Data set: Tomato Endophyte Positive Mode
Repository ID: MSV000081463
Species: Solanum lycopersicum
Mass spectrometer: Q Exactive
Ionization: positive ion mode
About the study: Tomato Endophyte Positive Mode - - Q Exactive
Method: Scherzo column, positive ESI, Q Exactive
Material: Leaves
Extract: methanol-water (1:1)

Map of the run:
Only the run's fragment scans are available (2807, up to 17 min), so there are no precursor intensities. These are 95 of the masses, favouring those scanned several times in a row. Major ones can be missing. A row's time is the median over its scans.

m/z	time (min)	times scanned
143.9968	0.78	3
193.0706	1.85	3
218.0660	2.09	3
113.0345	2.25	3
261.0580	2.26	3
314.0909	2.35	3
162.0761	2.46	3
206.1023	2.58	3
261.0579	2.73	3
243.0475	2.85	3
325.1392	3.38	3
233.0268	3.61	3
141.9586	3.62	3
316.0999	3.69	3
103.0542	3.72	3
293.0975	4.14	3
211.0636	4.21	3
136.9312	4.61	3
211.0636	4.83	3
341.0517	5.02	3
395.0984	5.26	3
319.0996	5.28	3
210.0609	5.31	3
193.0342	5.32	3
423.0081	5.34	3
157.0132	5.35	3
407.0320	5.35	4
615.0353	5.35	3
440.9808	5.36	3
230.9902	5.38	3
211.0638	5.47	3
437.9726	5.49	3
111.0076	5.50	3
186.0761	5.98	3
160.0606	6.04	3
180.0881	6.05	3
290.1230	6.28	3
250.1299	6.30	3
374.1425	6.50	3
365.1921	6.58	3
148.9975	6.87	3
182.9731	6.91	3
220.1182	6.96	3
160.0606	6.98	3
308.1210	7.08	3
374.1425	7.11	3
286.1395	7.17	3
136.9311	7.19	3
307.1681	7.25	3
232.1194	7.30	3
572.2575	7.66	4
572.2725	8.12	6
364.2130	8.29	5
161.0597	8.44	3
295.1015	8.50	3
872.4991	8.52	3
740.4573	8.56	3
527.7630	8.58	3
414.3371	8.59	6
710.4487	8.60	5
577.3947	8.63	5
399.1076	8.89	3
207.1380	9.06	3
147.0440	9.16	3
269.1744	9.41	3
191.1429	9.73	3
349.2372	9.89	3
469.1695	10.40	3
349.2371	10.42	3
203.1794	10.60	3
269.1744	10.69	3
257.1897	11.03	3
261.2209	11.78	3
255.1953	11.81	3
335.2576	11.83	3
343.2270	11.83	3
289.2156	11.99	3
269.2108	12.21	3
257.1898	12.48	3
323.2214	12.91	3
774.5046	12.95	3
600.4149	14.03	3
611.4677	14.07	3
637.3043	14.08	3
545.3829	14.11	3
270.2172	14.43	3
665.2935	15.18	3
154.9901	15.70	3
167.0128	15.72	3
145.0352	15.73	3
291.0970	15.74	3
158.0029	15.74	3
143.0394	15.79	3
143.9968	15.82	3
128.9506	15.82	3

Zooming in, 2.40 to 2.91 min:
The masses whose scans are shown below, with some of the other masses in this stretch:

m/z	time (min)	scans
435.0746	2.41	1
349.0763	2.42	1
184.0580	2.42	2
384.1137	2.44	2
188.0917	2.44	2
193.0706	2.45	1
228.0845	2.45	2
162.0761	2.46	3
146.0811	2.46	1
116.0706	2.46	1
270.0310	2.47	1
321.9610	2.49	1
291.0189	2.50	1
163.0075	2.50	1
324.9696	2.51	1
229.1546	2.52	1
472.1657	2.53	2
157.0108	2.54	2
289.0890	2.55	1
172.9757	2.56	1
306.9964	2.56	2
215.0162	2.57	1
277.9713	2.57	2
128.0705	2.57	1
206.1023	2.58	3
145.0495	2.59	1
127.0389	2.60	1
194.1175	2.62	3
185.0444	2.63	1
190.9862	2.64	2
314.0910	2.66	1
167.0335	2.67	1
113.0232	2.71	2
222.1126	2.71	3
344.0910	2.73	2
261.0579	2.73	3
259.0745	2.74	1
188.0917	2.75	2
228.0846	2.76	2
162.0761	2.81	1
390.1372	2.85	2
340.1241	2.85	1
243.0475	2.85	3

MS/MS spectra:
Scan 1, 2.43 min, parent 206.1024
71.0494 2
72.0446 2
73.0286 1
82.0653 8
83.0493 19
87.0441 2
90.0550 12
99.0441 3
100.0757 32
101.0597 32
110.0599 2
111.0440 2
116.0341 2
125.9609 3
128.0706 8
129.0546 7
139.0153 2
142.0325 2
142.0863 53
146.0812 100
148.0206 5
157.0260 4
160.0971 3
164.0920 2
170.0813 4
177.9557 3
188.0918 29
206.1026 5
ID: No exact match. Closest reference: Alaremycin 2, CC(=O)NC(C)C(=O)CCC(=O)O ([M+H]+ 188.0917), shifted by +18.0106 (+H2O). Ion formula C8H16NO5+. The formula is firmer than the structure.
Assigned peaks: 206.1026 = precursor | 188.0918 = C8H14NO4+ (H2O lost) | 170.0813 = C8H12NO3+ (2 H2O lost) | 164.0920 = C6H14NO4+ (C2H2O lost) | 160.0971 = C7H14NO3+ (CH2O2 lost) | 146.0812 = C6H12NO3+ (C2H4O2 lost) | 142.0863 = C7H12NO2+ (CH2O2 + H2O lost) | 129.0546 = C6H9O3+ (C2H7NO2 lost) | 128.0706 = C6H10NO2+ (C2H6O3 lost) | 111.0440 = C6H7O2+ | 110.0599 = C6H8NO+ | 101.0597 = C5H9O2+ | 100.0757 = C5H10NO+ | 90.0550 = C3H8NO2+ | 87.0441 = C4H7O2+ | 83.0493 = C5H7O+ | 82.0653 = C5H8N+ | 73.0286 = C3H5O2+ | 72.0446 = C3H6NO+

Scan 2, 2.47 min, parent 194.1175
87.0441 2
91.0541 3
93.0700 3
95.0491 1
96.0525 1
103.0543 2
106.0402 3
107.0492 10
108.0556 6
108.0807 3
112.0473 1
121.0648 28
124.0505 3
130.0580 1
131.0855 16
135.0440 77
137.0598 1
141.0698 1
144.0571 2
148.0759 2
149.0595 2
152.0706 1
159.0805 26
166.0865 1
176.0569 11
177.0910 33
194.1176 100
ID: Composition C11H16NO2+; not identified further.
Assigned peaks: 194.1176 = precursor | 177.0910 = C11H13O2+ (NH3 lost) | 159.0805 = C11H11O+ (H2O + NH3 lost) | 135.0440 = C8H7O2+ (C3H9N lost) | 131.0855 = C10H11+ (CH5NO2 lost) | 121.0648 = C8H9O+ (C3H7NO lost) | 108.0807 = C7H10N+ (C4H6O2 lost) | 107.0492 = C7H7O+ (C4H9NO lost) | 91.0541 = C7H7+

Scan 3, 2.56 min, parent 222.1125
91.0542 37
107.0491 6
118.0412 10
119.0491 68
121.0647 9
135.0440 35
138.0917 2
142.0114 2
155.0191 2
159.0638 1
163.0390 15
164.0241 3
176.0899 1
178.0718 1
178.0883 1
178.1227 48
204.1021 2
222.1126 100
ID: Composition C12H16NO3+; not identified further.
Assigned peaks: 222.1126 = precursor | 178.1227 = C11H16NO+ (CO2 lost) | 163.0390 = C9H7O3+ (C3H9N lost) | 135.0440 = C8H7O2+ (C4H9NO lost) | 121.0647 = C8H9O+ | 119.0491 = C8H7O+ | 118.0412 = C8H6O+• | 107.0491 = C7H7O+ | 91.0542 = C7H7+

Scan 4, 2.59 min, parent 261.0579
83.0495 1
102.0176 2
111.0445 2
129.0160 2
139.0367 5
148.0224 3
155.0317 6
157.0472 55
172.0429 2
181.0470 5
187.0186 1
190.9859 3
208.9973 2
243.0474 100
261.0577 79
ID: C8H14NaO8+; most likely C8H14O8 as [M+Na]+. No structure assigned.
Assigned peaks: 261.0577 = precursor | 243.0474 = C8H12NaO7+ (H2O lost) | 181.0470 = C7H10NaO4+ (CH4O4 lost) | 157.0472 = C5H10NaO4+ | 155.0317 = C5H8NaO4+ | 139.0367 = C5H8NaO3+
Ranked candidates for C8H14O8 [M+Na]+: 3-Deoxy-manno-oct-2-ulosonic acid, O=C(O)C1(O)CC(O)C(O)C(C(O)CO)O1: 0.29 | O=C(O)C1(O)CC(O)C(C(O)C(O)CO)O1: 0.04 | CC(O)C(O)C(O)C(O)C(O)C(=O)C(=O)O (in silico): 0.03 | not listed: 0.64

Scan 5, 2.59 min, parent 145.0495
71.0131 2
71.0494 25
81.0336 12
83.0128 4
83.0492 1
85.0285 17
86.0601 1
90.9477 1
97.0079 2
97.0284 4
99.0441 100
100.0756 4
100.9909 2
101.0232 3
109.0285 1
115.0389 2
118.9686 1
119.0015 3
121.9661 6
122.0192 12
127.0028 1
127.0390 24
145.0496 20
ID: Composition C6H9O4+; not identified further.
Assigned peaks: 145.0496 = precursor | 127.0390 = C6H7O3+ (H2O lost) | 99.0441 = C5H7O2+ (CH2O2 lost) | 85.0285 = C4H5O2+ (C2H4O2 lost) | 83.0128 = C4H3O2+ (C2H6O2 lost) | 81.0336 = C5H5O+ (CH2O2 + H2O lost) | 71.0494 = C4H7O+ (C2H2O3 lost)

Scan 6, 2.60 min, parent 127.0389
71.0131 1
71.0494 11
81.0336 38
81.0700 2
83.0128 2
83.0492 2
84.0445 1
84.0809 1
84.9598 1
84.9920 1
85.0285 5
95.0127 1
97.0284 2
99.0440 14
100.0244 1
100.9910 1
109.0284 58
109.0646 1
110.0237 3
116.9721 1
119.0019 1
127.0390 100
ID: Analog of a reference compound (Cc1cc(O)c(C)o1); mass difference +13.9793, +O -H2. So [M+H]+ of C6H6O3. Reads as CH2 oxidized to a carbonyl. The formula is firmer than the structure.
Assigned peaks: 127.0390 = precursor | 109.0284 = C6H5O2+ (H2O lost) | 99.0440 = C5H7O2+ (CO lost) | 85.0285 = C4H5O2+ (C2H2O lost) | 84.9920 = C3HO3+ (C3H6 lost) | 83.0128 = C4H3O2+ (C2H4O lost) | 81.0336 = C5H5O+ (CH2O2 lost) | 71.0494 = C4H7O+ (C2O2 lost) | 71.0131 = C3H3O2+ (C3H4O lost)

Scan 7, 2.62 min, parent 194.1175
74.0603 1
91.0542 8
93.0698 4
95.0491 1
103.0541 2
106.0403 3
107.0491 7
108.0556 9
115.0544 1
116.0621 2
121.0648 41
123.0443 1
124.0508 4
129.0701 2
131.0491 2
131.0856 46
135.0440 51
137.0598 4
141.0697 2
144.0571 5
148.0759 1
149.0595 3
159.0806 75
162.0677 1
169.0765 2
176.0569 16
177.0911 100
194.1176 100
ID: Composition C11H16NO2+; not identified further.
Assigned peaks: 194.1176 = precursor | 177.0911 = C11H13O2+ (NH3 lost) | 159.0806 = C11H11O+ (H2O + NH3 lost) | 135.0440 = C8H7O2+ (C3H9N lost) | 131.0856 = C10H11+ (CH5NO2 lost) | 121.0648 = C8H9O+ (C3H7NO lost) | 107.0491 = C7H7O+ (C4H9NO lost) | 91.0542 = C7H7+

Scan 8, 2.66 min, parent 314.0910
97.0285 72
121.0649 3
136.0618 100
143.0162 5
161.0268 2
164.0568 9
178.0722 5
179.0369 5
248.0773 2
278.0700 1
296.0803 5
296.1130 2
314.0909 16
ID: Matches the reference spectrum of 5'-Deoxy-5'-(methylsulfinyl)adenosine. Formula C11H15N5O4S, ion [M+H]+, structure CS(=O)CC1OC(n2cnc3c(N)ncnc32)C(O)C1O.
Assigned peaks: 314.0909 = precursor | 178.0722 = C7H8N5O+ | 164.0568 = C6H6N5O+ | 143.0162 = C6H7O2S+ | 136.0618 = C5H6N5+ protonated adenine | 97.0285 = C5H5O2+

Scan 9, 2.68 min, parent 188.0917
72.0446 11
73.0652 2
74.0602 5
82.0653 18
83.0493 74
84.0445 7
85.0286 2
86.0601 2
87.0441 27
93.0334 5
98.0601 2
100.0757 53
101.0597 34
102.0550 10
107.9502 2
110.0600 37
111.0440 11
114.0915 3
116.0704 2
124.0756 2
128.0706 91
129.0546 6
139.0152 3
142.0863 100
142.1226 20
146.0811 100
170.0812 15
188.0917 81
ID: Composition C8H14NO4+; not identified further.
Assigned peaks: 188.0917 = precursor | 170.0812 = C8H12NO3+ (H2O lost) | 146.0811 = C6H12NO3+ (C2H2O lost) | 142.0863 = C7H12NO2+ (CH2O2 lost) | 129.0546 = C6H9O3+ (C2H5NO lost) | 128.0706 = C6H10NO2+ (C2H4O2 lost) | 111.0440 = C6H7O2+ (C2H7NO2 lost) | 110.0600 = C6H8NO+ (C2H6O3 lost) | 102.0550 = C4H8NO2+ (C4H6O2 lost) | 101.0597 = C5H9O2+ (C3H5NO2 lost) | 100.0757 = C5H10NO+ (C3H4O3 lost) | 93.0334 = C6H5O+ | 87.0441 = C4H7O2+ | 84.0445 = C4H6NO+ | 83.0493 = C5H7O+ | 82.0653 = C5H8N+ | 74.0602 = C3H8NO+ | 72.0446 = C3H6NO+

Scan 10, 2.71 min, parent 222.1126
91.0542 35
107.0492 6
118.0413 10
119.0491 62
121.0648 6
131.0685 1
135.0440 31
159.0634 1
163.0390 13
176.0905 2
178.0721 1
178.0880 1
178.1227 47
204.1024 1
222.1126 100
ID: Composition C12H16NO3+; not identified further.
Assigned peaks: 222.1126 = precursor | 178.1227 = C11H16NO+ (CO2 lost) | 163.0390 = C9H7O3+ (C3H9N lost) | 135.0440 = C8H7O2+ (C4H9NO lost) | 121.0648 = C8H9O+ | 119.0491 = C8H7O+ | 118.0413 = C8H6O+• | 107.0492 = C7H7O+ | 91.0542 = C7H7+

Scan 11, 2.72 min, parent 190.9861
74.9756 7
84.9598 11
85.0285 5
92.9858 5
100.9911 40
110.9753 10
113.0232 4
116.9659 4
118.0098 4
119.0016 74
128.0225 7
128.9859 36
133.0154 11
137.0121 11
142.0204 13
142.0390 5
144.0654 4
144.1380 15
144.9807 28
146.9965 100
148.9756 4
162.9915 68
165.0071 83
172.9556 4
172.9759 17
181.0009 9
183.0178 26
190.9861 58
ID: Reads as calcium adduct ion (CaC4H7O6+).

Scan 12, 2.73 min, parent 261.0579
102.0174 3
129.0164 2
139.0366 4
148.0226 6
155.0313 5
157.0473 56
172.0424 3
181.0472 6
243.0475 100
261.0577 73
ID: C8H14NaO8+; most likely C8H14O8 as [M+Na]+. No structure assigned.
Assigned peaks: 261.0577 = precursor | 243.0475 = C8H12NaO7+ (H2O lost) | 181.0472 = C7H10NaO4+ (CH4O4 lost) | 157.0473 = C5H10NaO4+ | 155.0313 = C5H8NaO4+
Ranked candidates for C8H14O8 [M+Na]+: 3-Deoxy-manno-oct-2-ulosonic acid, O=C(O)C1(O)CC(O)C(O)C(C(O)CO)O1: 0.29 | O=C(O)C1(O)CC(O)C(C(O)C(O)CO)O1: 0.04 | CC(O)C(O)C(O)C(O)C(O)C(=O)C(=O)O (in silico): 0.03 | not listed: 0.64

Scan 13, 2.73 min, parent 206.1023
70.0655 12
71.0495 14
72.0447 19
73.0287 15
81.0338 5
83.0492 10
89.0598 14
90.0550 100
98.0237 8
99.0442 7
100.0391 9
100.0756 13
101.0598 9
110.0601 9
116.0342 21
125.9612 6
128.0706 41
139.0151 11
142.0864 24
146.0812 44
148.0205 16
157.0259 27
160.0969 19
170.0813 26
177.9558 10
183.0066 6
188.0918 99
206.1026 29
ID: C8H16NO5+; most likely C8H15NO5 as [M+H]+. No structure assigned.
Assigned peaks: 206.1026 = precursor | 188.0918 = C8H14NO4+ (H2O lost) | 170.0813 = C8H12NO3+ (2 H2O lost) | 160.0969 = C7H14NO3+ (CH2O2 lost) | 146.0812 = C6H12NO3+ (C2H4O2 lost) | 142.0864 = C7H12NO2+ (CH2O2 + H2O lost) | 128.0706 = C6H10NO2+ (C2H6O3 lost) | 116.0342 = C4H6NO3+ (C4H10O2 lost) | 110.0601 = C6H8NO+ | 101.0598 = C5H9O2+ | 100.0756 = C5H10NO+ | 100.0391 = C4H6NO2+ | 99.0442 = C5H7O2+ | 98.0237 = C4H4NO2+ | 90.0550 = C3H8NO2+ | 89.0598 = C4H9O2+ | 83.0492 = C5H7O+ | 81.0338 = C5H5O+ | 73.0287 = C3H5O2+ | 72.0447 = C3H6NO+ | 71.0495 = C4H7O+ | 70.0655 = C4H8N+
Ranked candidates for C8H15NO5 [M+H]+: 3-[(2,3-dihydroxy-3-methylbutanoyl)amino]propanoic acid, CC(C)(O)C(O)C(=O)NCCC(=O)O: 0.10 | not listed: 0.90

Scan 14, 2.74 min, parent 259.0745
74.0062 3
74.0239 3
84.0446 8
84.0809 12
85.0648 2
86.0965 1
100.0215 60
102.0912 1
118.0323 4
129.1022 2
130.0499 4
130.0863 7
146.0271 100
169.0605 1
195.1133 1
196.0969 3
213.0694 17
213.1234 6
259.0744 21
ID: Composition C10H15N2O4S+; not identified further.
Assigned peaks: 259.0744 = precursor | 213.0694 = C9H13N2O2S+ (CH2O2 lost) | 146.0271 = C5H8NO2S+ | 130.0863 = C6H12NO2+ | 130.0499 = C5H8NO3+ | 100.0215 = C4H6NS+ | 84.0809 = C5H10N+ | 84.0446 = C4H6NO+

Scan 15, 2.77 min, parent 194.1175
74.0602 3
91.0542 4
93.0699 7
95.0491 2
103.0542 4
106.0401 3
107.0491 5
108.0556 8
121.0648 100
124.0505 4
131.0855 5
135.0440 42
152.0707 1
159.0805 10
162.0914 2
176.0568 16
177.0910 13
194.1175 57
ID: Composition C11H16NO2+; not identified further.
Assigned peaks: 194.1175 = precursor | 177.0910 = C11H13O2+ (NH3 lost) | 159.0805 = C11H11O+ (H2O + NH3 lost) | 135.0440 = C8H7O2+ (C3H9N lost) | 131.0855 = C10H11+ (CH5NO2 lost) | 121.0648 = C8H9O+ (C3H7NO lost) | 107.0491 = C7H7O+ (C4H9NO lost) | 93.0699 = C7H9+ | 91.0542 = C7H7+

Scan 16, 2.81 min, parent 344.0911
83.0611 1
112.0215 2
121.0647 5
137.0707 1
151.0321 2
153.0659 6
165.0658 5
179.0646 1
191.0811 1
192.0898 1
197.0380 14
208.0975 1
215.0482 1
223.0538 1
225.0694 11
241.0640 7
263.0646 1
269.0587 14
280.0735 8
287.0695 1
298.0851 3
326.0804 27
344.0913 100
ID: C13H18N3O6S+; most likely C13H17N3O6S as [M+H]+. No structure assigned.
Assigned peaks: 344.0913 = precursor | 326.0804 = C13H16N3O5S+ (H2O lost) | 298.0851 = C12H16N3O4S+ (CH2O2 lost) | 269.0587 = C11H13N2O4S+ (C2H5NO2 lost) | 241.0640 = C10H13N2O3S+ | 225.0694 = C10H13N2O2S+ | 223.0538 = C10H11N2O2S+ | 197.0380 = C8H9N2O2S+ | 191.0811 = C10H11N2O2+ | 165.0658 = C8H9N2O2+ | 153.0659 = C7H9N2O2+ | 151.0321 = C7H7N2S+ | 137.0707 = C7H9N2O+ | 121.0647 = C8H9O+ | 112.0215 = C5H6NS+

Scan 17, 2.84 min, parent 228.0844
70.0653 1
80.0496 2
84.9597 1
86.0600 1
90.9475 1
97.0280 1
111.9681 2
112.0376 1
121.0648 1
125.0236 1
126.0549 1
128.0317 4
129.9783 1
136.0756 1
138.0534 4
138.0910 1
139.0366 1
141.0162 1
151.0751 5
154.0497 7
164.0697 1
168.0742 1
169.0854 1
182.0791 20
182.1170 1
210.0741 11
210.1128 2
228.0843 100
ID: C8H15NNaO5+; most likely C8H15NO5 as [M+Na]+. No structure assigned.
Assigned peaks: 228.0843 = precursor | 210.0741 = C8H13NNaO4+ (H2O lost) | 182.0791 = C7H13NNaO3+ (CH2O2 lost) | 154.0497 = C7H8NO3+ | 141.0162 = C4H6NaO4+ (C4H9NO lost) | 139.0366 = C5H8NaO3+ (C3H7NO2 lost) | 138.0534 = C5H9NNaO2+ (C3H6O3 lost) | 128.0317 = C3H7NNaO3+ | 126.0549 = C6H8NO2+ | 121.0648 = C8H9O+ | 112.0376 = C3H7NNaO2+ | 97.0280 = C5H5O2+ | 86.0600 = C4H8NO+ | 80.0496 = C5H6N+ | 70.0653 = C4H8N+

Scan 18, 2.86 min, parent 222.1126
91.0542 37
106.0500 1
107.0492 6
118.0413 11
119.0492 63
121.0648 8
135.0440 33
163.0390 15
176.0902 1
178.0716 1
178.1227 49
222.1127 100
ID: Composition C12H16NO3+; not identified further.
Assigned peaks: 222.1127 = precursor | 178.1227 = C11H16NO+ (CO2 lost) | 163.0390 = C9H7O3+ (C3H9N lost) | 135.0440 = C8H7O2+ (C4H9NO lost) | 121.0648 = C8H9O+ | 119.0492 = C8H7O+ | 118.0413 = C8H6O+• | 107.0492 = C7H7O+ | 91.0542 = C7H7+

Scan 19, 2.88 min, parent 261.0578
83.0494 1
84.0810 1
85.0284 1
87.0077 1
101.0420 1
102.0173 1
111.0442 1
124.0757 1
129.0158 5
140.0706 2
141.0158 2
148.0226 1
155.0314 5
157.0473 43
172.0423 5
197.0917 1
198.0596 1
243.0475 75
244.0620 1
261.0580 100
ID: C8H14NaO8+; most likely C8H14O8 as [M+Na]+. No structure assigned.
Assigned peaks: 261.0580 = precursor | 243.0475 = C8H12NaO7+ (H2O lost) | 157.0473 = C5H10NaO4+ | 155.0314 = C5H8NaO4+ | 129.0158 = C3H6NaO4+
Ranked candidates for C8H14O8 [M+Na]+: 3-Deoxy-manno-oct-2-ulosonic acid, O=C(O)C1(O)CC(O)C(O)C(C(O)CO)O1: 0.29 | O=C(O)C1(O)CC(O)C(C(O)C(O)CO)O1: 0.04 | CC(O)C(O)C(O)C(O)C(O)C(=O)C(=O)O (in silico): 0.03 | not listed: 0.64

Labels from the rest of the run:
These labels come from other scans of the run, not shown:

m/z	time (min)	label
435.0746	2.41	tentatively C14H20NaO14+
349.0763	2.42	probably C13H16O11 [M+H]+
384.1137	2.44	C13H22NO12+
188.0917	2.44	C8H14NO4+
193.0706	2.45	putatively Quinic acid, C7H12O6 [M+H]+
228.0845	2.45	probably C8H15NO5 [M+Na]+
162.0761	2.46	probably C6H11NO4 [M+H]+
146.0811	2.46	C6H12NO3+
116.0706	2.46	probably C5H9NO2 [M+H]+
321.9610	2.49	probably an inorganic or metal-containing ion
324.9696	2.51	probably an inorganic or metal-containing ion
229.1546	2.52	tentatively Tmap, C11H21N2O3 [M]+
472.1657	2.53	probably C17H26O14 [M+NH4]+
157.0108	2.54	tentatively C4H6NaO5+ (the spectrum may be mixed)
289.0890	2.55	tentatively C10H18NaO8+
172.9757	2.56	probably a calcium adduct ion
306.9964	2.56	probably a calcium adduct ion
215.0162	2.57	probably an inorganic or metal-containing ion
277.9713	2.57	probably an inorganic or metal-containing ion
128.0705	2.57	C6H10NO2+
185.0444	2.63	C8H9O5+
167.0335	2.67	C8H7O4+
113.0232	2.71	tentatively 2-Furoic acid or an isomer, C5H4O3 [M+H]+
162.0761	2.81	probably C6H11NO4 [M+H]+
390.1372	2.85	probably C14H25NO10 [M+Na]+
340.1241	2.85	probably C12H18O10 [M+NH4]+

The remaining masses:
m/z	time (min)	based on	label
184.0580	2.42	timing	probably [M+Na]+ of the molecule that gives 162.0761 (C6H11NO4)
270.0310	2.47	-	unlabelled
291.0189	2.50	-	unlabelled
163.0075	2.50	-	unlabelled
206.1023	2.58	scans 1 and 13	probably C8H15NO5 [M+H]+
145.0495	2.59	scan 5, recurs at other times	C6H9O4+ (perhaps background, or a peak's tail)
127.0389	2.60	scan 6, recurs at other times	probably C6H6O3 [M+H]+ (perhaps background, or a peak's tail)
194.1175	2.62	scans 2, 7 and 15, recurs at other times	C11H16NO2+ (perhaps background, or a peak's tail)
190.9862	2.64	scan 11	probably a calcium adduct ion
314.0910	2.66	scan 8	putatively 5'-Deoxy-5'-(methylsulfinyl)adenosine, C11H15N5O4S [M+H]+
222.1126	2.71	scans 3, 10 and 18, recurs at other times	C12H16NO3+ (perhaps background, or a peak's tail)
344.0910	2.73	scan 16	probably C13H17N3O6S [M+H]+
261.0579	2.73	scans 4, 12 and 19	probably C8H14O8 [M+Na]+
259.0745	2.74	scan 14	C10H15N2O4S+
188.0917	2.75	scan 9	C8H14NO4+
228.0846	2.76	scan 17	probably C8H15NO5 [M+Na]+
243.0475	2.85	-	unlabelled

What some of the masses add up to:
- At 2.46 min, 2 masses probably come from one molecule, C6H11NO4: 162.0761 [M+H]+ and 184.0580 [M+Na]+.